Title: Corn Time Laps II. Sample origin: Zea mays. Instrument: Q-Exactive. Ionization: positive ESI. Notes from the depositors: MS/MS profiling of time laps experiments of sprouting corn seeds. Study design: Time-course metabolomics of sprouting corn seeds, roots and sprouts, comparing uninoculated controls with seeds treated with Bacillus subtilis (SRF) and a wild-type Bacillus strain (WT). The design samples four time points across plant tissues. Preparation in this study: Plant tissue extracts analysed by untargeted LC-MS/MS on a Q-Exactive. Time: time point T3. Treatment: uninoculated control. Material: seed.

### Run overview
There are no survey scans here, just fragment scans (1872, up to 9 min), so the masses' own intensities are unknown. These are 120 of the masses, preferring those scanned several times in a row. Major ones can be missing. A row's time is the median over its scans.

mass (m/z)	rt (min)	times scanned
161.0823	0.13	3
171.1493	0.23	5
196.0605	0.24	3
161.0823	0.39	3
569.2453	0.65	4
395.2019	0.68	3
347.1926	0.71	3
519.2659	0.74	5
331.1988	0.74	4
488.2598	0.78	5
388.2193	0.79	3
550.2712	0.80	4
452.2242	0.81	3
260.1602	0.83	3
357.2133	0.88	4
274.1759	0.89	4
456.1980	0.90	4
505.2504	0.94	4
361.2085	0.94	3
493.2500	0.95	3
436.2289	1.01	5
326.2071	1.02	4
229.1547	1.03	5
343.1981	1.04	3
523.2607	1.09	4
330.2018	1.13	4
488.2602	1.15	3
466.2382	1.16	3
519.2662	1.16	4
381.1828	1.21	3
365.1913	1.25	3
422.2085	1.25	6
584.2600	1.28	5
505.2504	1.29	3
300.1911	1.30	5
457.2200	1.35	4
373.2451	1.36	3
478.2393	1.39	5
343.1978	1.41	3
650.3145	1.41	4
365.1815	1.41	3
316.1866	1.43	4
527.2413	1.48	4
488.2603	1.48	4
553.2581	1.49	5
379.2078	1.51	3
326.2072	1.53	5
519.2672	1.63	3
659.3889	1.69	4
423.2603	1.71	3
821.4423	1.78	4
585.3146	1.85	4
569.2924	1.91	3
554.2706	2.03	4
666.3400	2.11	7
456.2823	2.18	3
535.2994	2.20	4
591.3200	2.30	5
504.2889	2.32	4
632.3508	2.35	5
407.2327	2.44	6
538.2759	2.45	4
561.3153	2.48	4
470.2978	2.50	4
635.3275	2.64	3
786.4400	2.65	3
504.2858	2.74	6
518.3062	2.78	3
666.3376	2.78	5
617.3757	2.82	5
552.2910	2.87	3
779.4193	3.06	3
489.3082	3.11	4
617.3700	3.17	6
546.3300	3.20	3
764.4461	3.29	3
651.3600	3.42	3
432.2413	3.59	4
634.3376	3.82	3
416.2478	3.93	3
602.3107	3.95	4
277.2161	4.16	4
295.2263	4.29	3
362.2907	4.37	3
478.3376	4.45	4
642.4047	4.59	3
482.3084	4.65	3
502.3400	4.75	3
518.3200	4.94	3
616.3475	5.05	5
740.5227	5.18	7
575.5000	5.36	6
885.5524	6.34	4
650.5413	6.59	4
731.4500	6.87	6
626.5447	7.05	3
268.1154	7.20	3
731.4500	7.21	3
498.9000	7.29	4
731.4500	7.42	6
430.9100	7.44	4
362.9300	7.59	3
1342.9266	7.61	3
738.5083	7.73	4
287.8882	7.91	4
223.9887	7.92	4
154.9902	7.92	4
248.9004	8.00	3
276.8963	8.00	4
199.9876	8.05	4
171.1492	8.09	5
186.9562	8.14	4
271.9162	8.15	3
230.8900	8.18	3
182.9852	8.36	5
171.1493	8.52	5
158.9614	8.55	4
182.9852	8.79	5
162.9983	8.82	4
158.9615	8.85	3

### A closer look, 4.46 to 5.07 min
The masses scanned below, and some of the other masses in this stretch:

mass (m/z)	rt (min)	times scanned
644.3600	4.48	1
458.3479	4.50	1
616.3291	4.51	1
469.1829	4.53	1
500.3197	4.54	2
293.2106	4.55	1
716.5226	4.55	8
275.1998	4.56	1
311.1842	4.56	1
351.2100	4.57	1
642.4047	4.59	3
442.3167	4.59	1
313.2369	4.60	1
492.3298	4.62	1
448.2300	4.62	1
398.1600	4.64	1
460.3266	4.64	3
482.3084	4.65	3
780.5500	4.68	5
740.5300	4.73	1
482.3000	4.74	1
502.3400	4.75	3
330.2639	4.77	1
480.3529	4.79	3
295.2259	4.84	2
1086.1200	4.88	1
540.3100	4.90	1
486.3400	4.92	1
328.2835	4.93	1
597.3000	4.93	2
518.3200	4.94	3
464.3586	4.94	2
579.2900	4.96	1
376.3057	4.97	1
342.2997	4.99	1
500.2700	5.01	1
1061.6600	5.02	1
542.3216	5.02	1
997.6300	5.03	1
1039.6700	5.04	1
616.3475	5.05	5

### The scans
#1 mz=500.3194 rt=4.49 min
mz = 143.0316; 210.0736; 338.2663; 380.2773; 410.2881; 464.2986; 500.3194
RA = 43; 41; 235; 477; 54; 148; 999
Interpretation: Ion C24H47NNaO8+, likely [M+Na]+ of C24H47NO8; structure open. Another ion of the same compound would help confirm this.
Fragment ions: 143.0316 = C4H8NaO4+ | 210.0736 = C8H13NNaO4+ | 338.2663 = C18H37NNaO3+ | 500.3194 = precursor

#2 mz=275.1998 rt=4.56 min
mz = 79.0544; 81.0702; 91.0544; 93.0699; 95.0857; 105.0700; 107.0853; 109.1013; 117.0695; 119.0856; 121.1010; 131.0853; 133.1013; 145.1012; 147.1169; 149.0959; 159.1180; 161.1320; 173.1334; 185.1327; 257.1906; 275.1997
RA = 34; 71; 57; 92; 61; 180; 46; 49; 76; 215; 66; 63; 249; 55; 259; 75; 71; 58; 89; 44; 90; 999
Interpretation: The ion is C18H27O2+. Class: Fatty Acyls.
Fragment ions: 79.0544 = C6H7+ | 81.0702 = C6H9+ | 91.0544 = C7H7+ | 93.0699 = C7H9+ | 95.0857 = C7H11+ | 105.0700 = C8H9+ | 107.0853 = C8H11+ | 109.1013 = C8H13+ | 117.0695 = C9H9+ | 119.0856 = C9H11+ | 121.1010 = C9H13+ | 131.0853 = C10H11+ | 133.1013 = C10H13+ | 145.1012 = C11H13+ | 147.1169 = C11H15+ | 149.0959 = C10H13O+ | 159.1180 = C12H15+ | 161.1320 = C12H17+ | 173.1334 = C13H17+ | 185.1327 = C14H17+ (loss of C4H10O2) | 257.1906 = C18H25O+ (loss of H2O) | 275.1997 = precursor

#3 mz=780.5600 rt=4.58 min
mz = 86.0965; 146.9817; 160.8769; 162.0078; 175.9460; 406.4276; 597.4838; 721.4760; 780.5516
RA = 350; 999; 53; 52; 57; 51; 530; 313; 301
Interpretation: Tentative composition C44H79NO8P+. Class: Glycerophospholipids.
Fragment ions: 86.0965 = C5H12N+ | 721.4760 = C41H70O8P+ (loss of C3H9N) | 780.5516 = precursor

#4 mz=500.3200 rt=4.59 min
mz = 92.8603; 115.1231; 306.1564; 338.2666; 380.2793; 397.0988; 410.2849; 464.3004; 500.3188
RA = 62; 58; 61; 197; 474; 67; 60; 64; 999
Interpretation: Ion C24H47NNaO8+, likely [M+Na]+ of C24H47NO8; structure open. Another ion of the same compound would help confirm this.
Fragment ions: 306.1564 = C13H24NO7+ | 338.2666 = C18H37NNaO3+ | 410.2849 = C21H41NNaO5+ (loss of C3H6O3) | 500.3188 = precursor

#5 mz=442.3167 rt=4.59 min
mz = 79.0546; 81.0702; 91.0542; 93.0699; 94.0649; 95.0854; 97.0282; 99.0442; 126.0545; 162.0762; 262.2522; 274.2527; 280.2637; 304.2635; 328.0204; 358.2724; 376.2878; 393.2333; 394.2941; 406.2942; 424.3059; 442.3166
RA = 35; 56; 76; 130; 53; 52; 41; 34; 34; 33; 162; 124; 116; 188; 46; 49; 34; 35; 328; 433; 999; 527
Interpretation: Ion C24H44NO6+, likely [M+H]+ of C24H43NO6; structure open.
Fragment ions: 81.0702 = C6H9+ | 91.0542 = C7H7+ | 93.0699 = C7H9+ | 94.0649 = C6H8N+ | 95.0854 = C7H11+ | 97.0282 = C5H5O2+ | 262.2522 = C18H32N+ | 274.2527 = C19H32N+ | 280.2637 = C18H34NO+ | 304.2635 = C20H34NO+ | 358.2724 = C23H36NO2+ | 394.2941 = C23H40NO4+ (loss of CH4O2) | 406.2942 = C24H40NO4+ (loss of 2 H2O) | 424.3059 = C24H42NO5+ (loss of H2O) | 442.3166 = precursor

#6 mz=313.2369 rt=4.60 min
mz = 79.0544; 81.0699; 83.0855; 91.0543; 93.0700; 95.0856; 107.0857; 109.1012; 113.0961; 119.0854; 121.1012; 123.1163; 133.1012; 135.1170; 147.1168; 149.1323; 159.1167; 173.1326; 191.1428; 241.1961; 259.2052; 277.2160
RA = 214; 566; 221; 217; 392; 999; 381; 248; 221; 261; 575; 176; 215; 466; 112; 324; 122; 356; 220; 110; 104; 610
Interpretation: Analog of 8-hydroxy-8-(3-octyloxiran-2-yl)octanoic acid (CCCCCCCCC1OC1C(O)CCCCCCC(=O)O); mass difference -2.0157, -H2. Likely C18H32O4, observed as [M+H]+. The scaffold is a hypothesis.
Fragment ions: 79.0544 = C6H7+ | 81.0699 = C6H9+ | 83.0855 = C6H11+ | 91.0543 = C7H7+ | 93.0700 = C7H9+ | 95.0856 = C7H11+ | 107.0857 = C8H11+ | 109.1012 = C8H13+ | 119.0854 = C9H11+ | 121.1012 = C9H13+ | 123.1163 = C9H15+ | 133.1012 = C10H13+ | 135.1170 = C10H15+ | 147.1168 = C11H15+ | 149.1323 = C11H17+ | 159.1167 = C12H15+ | 241.1961 = C18H25+ | 259.2052 = C18H27O+ (loss of 3 H2O) | 277.2160 = C18H29O2+ (loss of 2 H2O)

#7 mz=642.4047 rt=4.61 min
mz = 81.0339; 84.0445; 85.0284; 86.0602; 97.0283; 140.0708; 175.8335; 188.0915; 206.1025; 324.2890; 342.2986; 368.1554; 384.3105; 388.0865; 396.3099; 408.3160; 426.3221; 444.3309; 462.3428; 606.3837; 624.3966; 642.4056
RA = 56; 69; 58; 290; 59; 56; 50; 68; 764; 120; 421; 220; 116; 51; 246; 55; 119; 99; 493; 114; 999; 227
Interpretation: Ion C30H60NO13+, likely [M+H]+ of C30H59NO13; structure open.
Fragment ions: 81.0339 = C5H5O+ | 84.0445 = C4H6NO+ | 85.0284 = C4H5O2+ | 86.0602 = C4H8NO+ | 97.0283 = C5H5O2+ | 140.0708 = C7H10NO2+ | 188.0915 = C8H14NO4+ | 206.1025 = C8H16NO5+ | 324.2890 = C20H38NO2+ | 342.2986 = C20H40NO3+ | 368.1554 = C14H26NO10+ | 384.3105 = C22H42NO4+ | 444.3309 = C24H46NO6+ | 462.3428 = C24H48NO7+ | 606.3837 = C30H56NO11+ (loss of 2 H2O) | 624.3966 = C30H58NO12+ (loss of H2O) | 642.4056 = precursor
Chance of each structure for C30H59NO13 [M+H]+: CCCCCCCCCCCCCCC(O)C(O)C(N)C(O)C1OC(CO)C(OC2OC(CO)C(O)C(O)C2O)C(O)C1O (14%) | CCCCCCCCCCCCCCCC(O)C(N)C(O)C1(CO)OC(OC2C(CO)OC(O)C(O)C2O)C(O)C(O)C1O (8%) | CCCCCCCCCCCCCCC(O)C(O)C(CO)NCC1(O)OCC(O)C(OC2OC(CO)C(O)C(O)C2O)C1O (6%) | something else (72%)

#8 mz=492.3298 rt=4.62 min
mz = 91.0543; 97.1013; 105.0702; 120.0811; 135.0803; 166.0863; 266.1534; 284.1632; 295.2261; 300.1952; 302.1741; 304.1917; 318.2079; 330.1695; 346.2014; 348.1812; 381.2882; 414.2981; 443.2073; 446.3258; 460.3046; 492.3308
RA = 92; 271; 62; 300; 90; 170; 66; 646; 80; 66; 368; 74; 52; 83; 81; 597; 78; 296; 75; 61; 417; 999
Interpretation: Tentative composition C28H46NO6+.
Fragment ions: 91.0543 = C7H7+ | 97.1013 = C7H13+ | 105.0702 = C8H9+ | 120.0811 = C8H10N+ | 135.0803 = C9H11O+ | 166.0863 = C9H12NO2+ | 266.1534 = C18H20NO+ | 284.1632 = C15H24O5+• | 295.2261 = C18H31O3+ | 300.1952 = C19H26NO2+ | 302.1741 = C18H24NO3+ | 304.1917 = C18H26NO3+ | 318.2079 = C19H28NO3+ | 346.2014 = C20H28NO4+ | 348.1812 = C19H26NO5+ | 381.2882 = C22H39NO4+• | 446.3258 = C27H44NO4+ (loss of CH2O2) | 460.3046 = C27H42NO5+ (loss of CH4O) | 492.3308 = precursor

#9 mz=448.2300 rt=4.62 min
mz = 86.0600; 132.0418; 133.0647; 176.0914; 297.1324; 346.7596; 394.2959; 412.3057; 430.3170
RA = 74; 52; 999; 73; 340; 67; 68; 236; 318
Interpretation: Ion C24H34NO7+, likely [M+NH4]+ of C24H30O7; structure open. This scan alone may not settle the call.
Fragment ions: 133.0647 = C9H9O+ | 176.0914 = C7H14NO4+ | 297.1324 = C15H21O6+

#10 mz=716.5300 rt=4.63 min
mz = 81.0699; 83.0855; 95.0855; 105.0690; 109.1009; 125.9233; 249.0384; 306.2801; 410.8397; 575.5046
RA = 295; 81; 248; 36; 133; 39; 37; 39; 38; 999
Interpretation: Candidate ion formulas, none certain: C39H74NO10+ 0.35. By mass alone: 109.1009 C8H13+, 95.0855 C7H11+, 83.0855 C6H11+, 81.0699 C6H9+.

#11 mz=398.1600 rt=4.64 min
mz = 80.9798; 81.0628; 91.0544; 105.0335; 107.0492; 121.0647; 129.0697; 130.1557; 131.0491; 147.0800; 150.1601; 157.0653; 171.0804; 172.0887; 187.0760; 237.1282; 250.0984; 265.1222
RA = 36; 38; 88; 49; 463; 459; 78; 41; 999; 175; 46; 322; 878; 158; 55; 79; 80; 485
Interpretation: Candidate ion formulas, none certain: C22H24NO6+ 0.76. If right, neutral C22H23NO6, [M+H]+. Under C22H24NO6+: fragments: 265.1222 C18H17O2+, 237.1282 C17H17O+, 187.0760 C12H11O2+, 171.0804 C12H11O+, 157.0653 C11H9O+, 147.0800 C10H11O+, 131.0491 C9H7O+, 129.0697 C10H9+, 121.0647 C8H9O+, 107.0492 C7H7O+, 105.0335 C7H5O+, 91.0544 C7H7+.

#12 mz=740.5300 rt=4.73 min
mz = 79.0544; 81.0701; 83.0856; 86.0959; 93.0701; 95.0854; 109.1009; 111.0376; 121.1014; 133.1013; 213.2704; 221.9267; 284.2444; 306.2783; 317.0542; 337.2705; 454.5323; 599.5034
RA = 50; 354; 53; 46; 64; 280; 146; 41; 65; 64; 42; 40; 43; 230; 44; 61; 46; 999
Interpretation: By mass alone: 133.1013 C10H13+, 121.1014 C9H13+, 109.1009 C8H13+, 95.0854 C7H11+, 93.0701 C7H9+, 83.0856 C6H11+, 81.0701 C6H9+, 79.0544 C6H7+.

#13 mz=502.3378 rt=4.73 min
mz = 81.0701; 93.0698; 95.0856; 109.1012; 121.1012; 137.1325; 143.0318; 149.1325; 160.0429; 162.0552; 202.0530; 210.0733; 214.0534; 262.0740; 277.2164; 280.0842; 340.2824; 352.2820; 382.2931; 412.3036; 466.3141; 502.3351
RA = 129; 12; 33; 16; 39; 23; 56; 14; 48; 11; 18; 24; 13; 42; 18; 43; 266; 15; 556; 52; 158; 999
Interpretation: By mass alone: 121.1012 C9H13+, 95.0856 C7H11+, 81.0701 C6H9+.

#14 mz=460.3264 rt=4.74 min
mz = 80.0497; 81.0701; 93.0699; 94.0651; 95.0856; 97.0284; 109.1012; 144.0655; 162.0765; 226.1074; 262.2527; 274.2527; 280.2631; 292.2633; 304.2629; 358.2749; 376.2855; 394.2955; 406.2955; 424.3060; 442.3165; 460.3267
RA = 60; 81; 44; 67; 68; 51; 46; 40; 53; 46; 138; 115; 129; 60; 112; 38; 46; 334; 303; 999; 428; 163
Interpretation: Ion C24H46NO7+, likely [M+H]+ of C24H45NO7; structure open.
Fragment ions: 80.0497 = C5H6N+ | 81.0701 = C6H9+ | 93.0699 = C7H9+ | 94.0651 = C6H8N+ | 95.0856 = C7H11+ | 97.0284 = C5H5O2+ | 109.1012 = C8H13+ | 162.0765 = C6H12NO4+ | 226.1074 = C11H16NO4+ | 262.2527 = C18H32N+ | 280.2631 = C18H34NO+ | 292.2633 = C19H34NO+ | 376.2855 = C23H38NO3+ | 394.2955 = C23H40NO4+ | 406.2955 = C24H40NO4+ (loss of 3 H2O) | 424.3060 = C24H42NO5+ (loss of 2 H2O) | 442.3165 = C24H44NO6+ (loss of H2O) | 460.3267 = precursor

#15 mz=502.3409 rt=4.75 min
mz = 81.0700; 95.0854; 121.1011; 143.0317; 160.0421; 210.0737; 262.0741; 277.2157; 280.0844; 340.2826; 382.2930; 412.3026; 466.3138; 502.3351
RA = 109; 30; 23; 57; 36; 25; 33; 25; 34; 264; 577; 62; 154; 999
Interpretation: By mass alone: 95.0854 C7H11+, 81.0700 C6H9+.

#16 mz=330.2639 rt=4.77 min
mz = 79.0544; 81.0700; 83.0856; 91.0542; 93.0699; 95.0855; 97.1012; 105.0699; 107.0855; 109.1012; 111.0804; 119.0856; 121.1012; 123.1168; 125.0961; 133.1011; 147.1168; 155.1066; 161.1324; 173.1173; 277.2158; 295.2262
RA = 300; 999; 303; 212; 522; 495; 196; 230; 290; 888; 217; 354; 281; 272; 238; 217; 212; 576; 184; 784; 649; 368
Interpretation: Ion C18H36NO4+, likely [M+NH4]+ of C18H32O4; structure open.
Fragment ions: 79.0544 = C6H7+ | 81.0700 = C6H9+ | 83.0856 = C6H11+ | 91.0542 = C7H7+ | 93.0699 = C7H9+ | 95.0855 = C7H11+ | 97.1012 = C7H13+ | 105.0699 = C8H9+ | 107.0855 = C8H11+ | 109.1012 = C8H13+ | 111.0804 = C7H11O+ | 119.0856 = C9H11+ | 121.1012 = C9H13+ | 123.1168 = C9H15+ | 125.0961 = C8H13O+ | 133.1011 = C10H13+ | 147.1168 = C11H15+ | 155.1066 = C9H15O2+ | 161.1324 = C12H17+ | 173.1173 = C9H17O3+ | 277.2158 = C18H29O2+ (loss of 2 H2O + NH3) | 295.2262 = C18H31O3+ (loss of H2O + NH3)

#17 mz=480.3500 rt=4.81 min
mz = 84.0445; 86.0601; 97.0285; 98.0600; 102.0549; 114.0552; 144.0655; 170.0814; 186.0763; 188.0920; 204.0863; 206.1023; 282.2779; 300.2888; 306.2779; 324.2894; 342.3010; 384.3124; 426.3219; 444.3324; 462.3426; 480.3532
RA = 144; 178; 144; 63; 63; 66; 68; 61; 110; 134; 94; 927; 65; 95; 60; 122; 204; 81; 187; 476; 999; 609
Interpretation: Ion C24H50NO8+, likely [M+H]+ of C24H49NO8; structure open.
Fragment ions: 84.0445 = C4H6NO+ | 86.0601 = C4H8NO+ | 97.0285 = C5H5O2+ | 98.0600 = C5H8NO+ | 102.0549 = C4H8NO2+ | 114.0552 = C5H8NO2+ | 144.0655 = C6H10NO3+ | 170.0814 = C8H12NO3+ | 186.0763 = C8H12NO4+ | 188.0920 = C8H14NO4+ | 204.0863 = C8H14NO5+ | 206.1023 = C8H16NO5+ | 282.2779 = C18H36NO+ | 300.2888 = C18H38NO2+ | 342.3010 = C20H40NO3+ | 384.3124 = C22H42NO4+ | 426.3219 = C24H44NO5+ (loss of 3 H2O) | 444.3324 = C24H46NO6+ (loss of 2 H2O) | 462.3426 = C24H48NO7+ (loss of H2O) | 480.3532 = precursor

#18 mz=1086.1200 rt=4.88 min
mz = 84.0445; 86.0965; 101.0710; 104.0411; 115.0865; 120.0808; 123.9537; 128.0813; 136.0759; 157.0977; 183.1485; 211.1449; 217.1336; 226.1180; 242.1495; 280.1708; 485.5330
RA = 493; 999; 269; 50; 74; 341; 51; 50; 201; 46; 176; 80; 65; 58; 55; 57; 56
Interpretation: By mass alone: 128.0813 C5H10N3O+, 120.0808 C8H10N+, 115.0865 C5H11N2O+, 101.0710 C4H9N2O+, 86.0965 C5H12N+, 84.0445 C4H6NO+. Commonly read as 120.0808 (phenylalanine immonium), 86.0965 (leucine or isoleucine immonium), 84.0445 (glutamate or glutamine fragment), though other structures fit.

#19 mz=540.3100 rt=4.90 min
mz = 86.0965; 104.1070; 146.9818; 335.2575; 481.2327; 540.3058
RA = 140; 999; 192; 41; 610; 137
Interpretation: By mass alone: 104.1070 C5H14NO+, 86.0965 C5H12N+. Commonly read as 104.1070 (choline), though other structures fit.

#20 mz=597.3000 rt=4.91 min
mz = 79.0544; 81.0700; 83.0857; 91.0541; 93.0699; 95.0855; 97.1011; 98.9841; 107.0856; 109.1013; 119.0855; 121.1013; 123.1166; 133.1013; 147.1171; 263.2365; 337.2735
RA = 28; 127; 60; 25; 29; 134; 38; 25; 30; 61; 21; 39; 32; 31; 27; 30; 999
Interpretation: A weak lead: LPI 18:2, C27H49O12P, [M+H]+.
Fragment ions: 81.0700 = C6H9+ | 83.0857 = C6H11+ | 95.0855 = C7H11+ | 109.1013 = C8H13+ | 337.2735 = C21H37O3+

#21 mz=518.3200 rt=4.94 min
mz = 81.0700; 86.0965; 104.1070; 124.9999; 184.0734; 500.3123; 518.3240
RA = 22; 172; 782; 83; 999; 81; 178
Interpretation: Ion C26H49NO7P+, likely [M+H]+ of C26H48NO7P; structure open. Class: Glycerophospholipids.
Fragment ions: 86.0965 = C5H12N+ | 104.1070 = C5H14NO+ | 124.9999 = C2H6O4P+ | 184.0734 = C5H15NO4P+ | 500.3123 = C26H47NO6P+ (loss of H2O) | 518.3240 = precursor

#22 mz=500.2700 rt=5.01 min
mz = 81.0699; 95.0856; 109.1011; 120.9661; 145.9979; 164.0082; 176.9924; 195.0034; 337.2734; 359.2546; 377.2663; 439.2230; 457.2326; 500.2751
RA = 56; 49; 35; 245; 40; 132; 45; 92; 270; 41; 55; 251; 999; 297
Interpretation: A weak lead: LPE 18:2, C23H44NO7P, [M+Na]+.
Fragment ions: 81.0699 = C6H9+ | 95.0856 = C7H11+ | 145.9979 = C2H6NNaO3P+ | 164.0082 = C2H8NNaO4P+ | 176.9924 = C3H7NaO5P+ | 195.0034 = C3H9NaO6P+ | 359.2546 = C21H36NaO3+ | 377.2663 = C21H38NaO4+ | 439.2230 = C21H37NaO6P+ (loss of C2H7NO) | 457.2326 = C21H39NaO7P+ (loss of C2H5N) | 500.2751 = precursor

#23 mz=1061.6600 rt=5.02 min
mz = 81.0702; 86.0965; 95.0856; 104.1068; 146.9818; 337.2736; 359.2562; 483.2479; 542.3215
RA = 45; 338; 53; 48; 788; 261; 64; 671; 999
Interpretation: The ion is C52H100N2NaO14P2+. Class: Glycerophospholipids.
Fragment ions: 81.0702 = C6H9+ | 86.0965 = C5H12N+ | 95.0856 = C7H11+ | 104.1068 = C5H14NO+ | 146.9818 = C2H5NaO4P+

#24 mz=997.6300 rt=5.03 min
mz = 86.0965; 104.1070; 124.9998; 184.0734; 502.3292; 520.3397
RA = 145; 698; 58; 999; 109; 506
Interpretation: By mass alone: 104.1070 C5H14NO+, 86.0965 C5H12N+. Commonly read as 104.1070 (choline), though other structures fit.

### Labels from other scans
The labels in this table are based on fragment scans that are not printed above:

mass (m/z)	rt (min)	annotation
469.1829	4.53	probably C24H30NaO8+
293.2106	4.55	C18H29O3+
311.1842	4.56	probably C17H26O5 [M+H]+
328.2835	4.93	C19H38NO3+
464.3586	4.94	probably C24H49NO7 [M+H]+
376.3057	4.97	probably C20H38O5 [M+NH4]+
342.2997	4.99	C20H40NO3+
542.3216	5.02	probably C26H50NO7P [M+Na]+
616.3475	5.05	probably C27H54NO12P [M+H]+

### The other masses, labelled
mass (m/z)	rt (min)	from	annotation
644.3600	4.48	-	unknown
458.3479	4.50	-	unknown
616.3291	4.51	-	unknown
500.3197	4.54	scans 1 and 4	probably C24H47NO8 [M+Na]+
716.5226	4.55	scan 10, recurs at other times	unknown (perhaps background, or a peak's tail)
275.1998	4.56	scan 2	C18H27O2+
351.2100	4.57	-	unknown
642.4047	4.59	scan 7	probably C30H59NO13 [M+H]+
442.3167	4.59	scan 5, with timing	probably [M+H-H2O]+ of the molecule that gives 460.3266 (C24H45NO7)
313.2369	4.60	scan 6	probably C18H32O4 [M+H]+
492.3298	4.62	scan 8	tentatively C28H46NO6+
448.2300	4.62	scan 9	probably C24H30O7 [M+NH4]+
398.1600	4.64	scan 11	unknown
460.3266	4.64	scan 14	probably C24H45NO7 [M+H]+
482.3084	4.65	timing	probably [M+Na]+ of the molecule that gives 460.3266 (C24H45NO7)
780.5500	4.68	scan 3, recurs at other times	tentatively C44H79NO8P+ (perhaps background, or a peak's tail)
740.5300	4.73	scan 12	unknown
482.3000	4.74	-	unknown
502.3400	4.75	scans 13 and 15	unknown
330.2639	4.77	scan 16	probably C18H32O4 [M+NH4]+
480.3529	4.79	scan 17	probably C24H49NO8 [M+H]+
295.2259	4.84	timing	probably [M+H-H2O]+ of the molecule that gives 330.2639 (C18H32O4)
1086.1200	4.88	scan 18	unknown
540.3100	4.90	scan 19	unknown
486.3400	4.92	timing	probably [M+Na]+ of the molecule that gives 464.3586 (C24H49NO7)
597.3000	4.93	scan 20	tentatively LPI 18:2, C27H49O12P [M+H]+
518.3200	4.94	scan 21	probably C26H48NO7P [M+H]+
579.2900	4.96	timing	probably [M+H-H2O]+ of the molecule that gives 597.3000 (tentatively LPI 18:2)
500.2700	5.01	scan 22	tentatively LPE 18:2, C23H44NO7P [M+Na]+
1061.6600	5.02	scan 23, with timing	probably [2M+Na]+ of the molecule that gives 542.3216 (C26H50NO7P)
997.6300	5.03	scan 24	unknown
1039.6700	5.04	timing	probably [2M+H]+ of the molecule that gives 542.3216 (C26H50NO7P)

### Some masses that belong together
- At 4.64 min, 3 masses probably come from one molecule, C24H45NO7: 460.3266 [M+H]+, 482.3084 [M+Na]+ and 442.3167 [M+H-H2O]+.
- At 4.77 min, 2 masses probably come from one molecule, C18H32O4: 330.2639 [M+NH4]+ and 295.2259 [M+H-H2O]+.
- At 4.93 min, 2 masses probably come from one molecule, tentatively LPI 18:2 (C27H49O12P): 597.3000 [M+H]+ and 579.2900 [M+H-H2O]+.
- At 4.94 min, 2 masses probably come from one molecule, C24H49NO7: 464.3586 [M+H]+ and 486.3400 [M+Na]+.
- At 5.02 min, 3 masses probably come from one molecule, C26H50NO7P: 542.3216 [M+Na]+, 1039.6700 [2M+H]+ and 1061.6600 [2M+Na]+.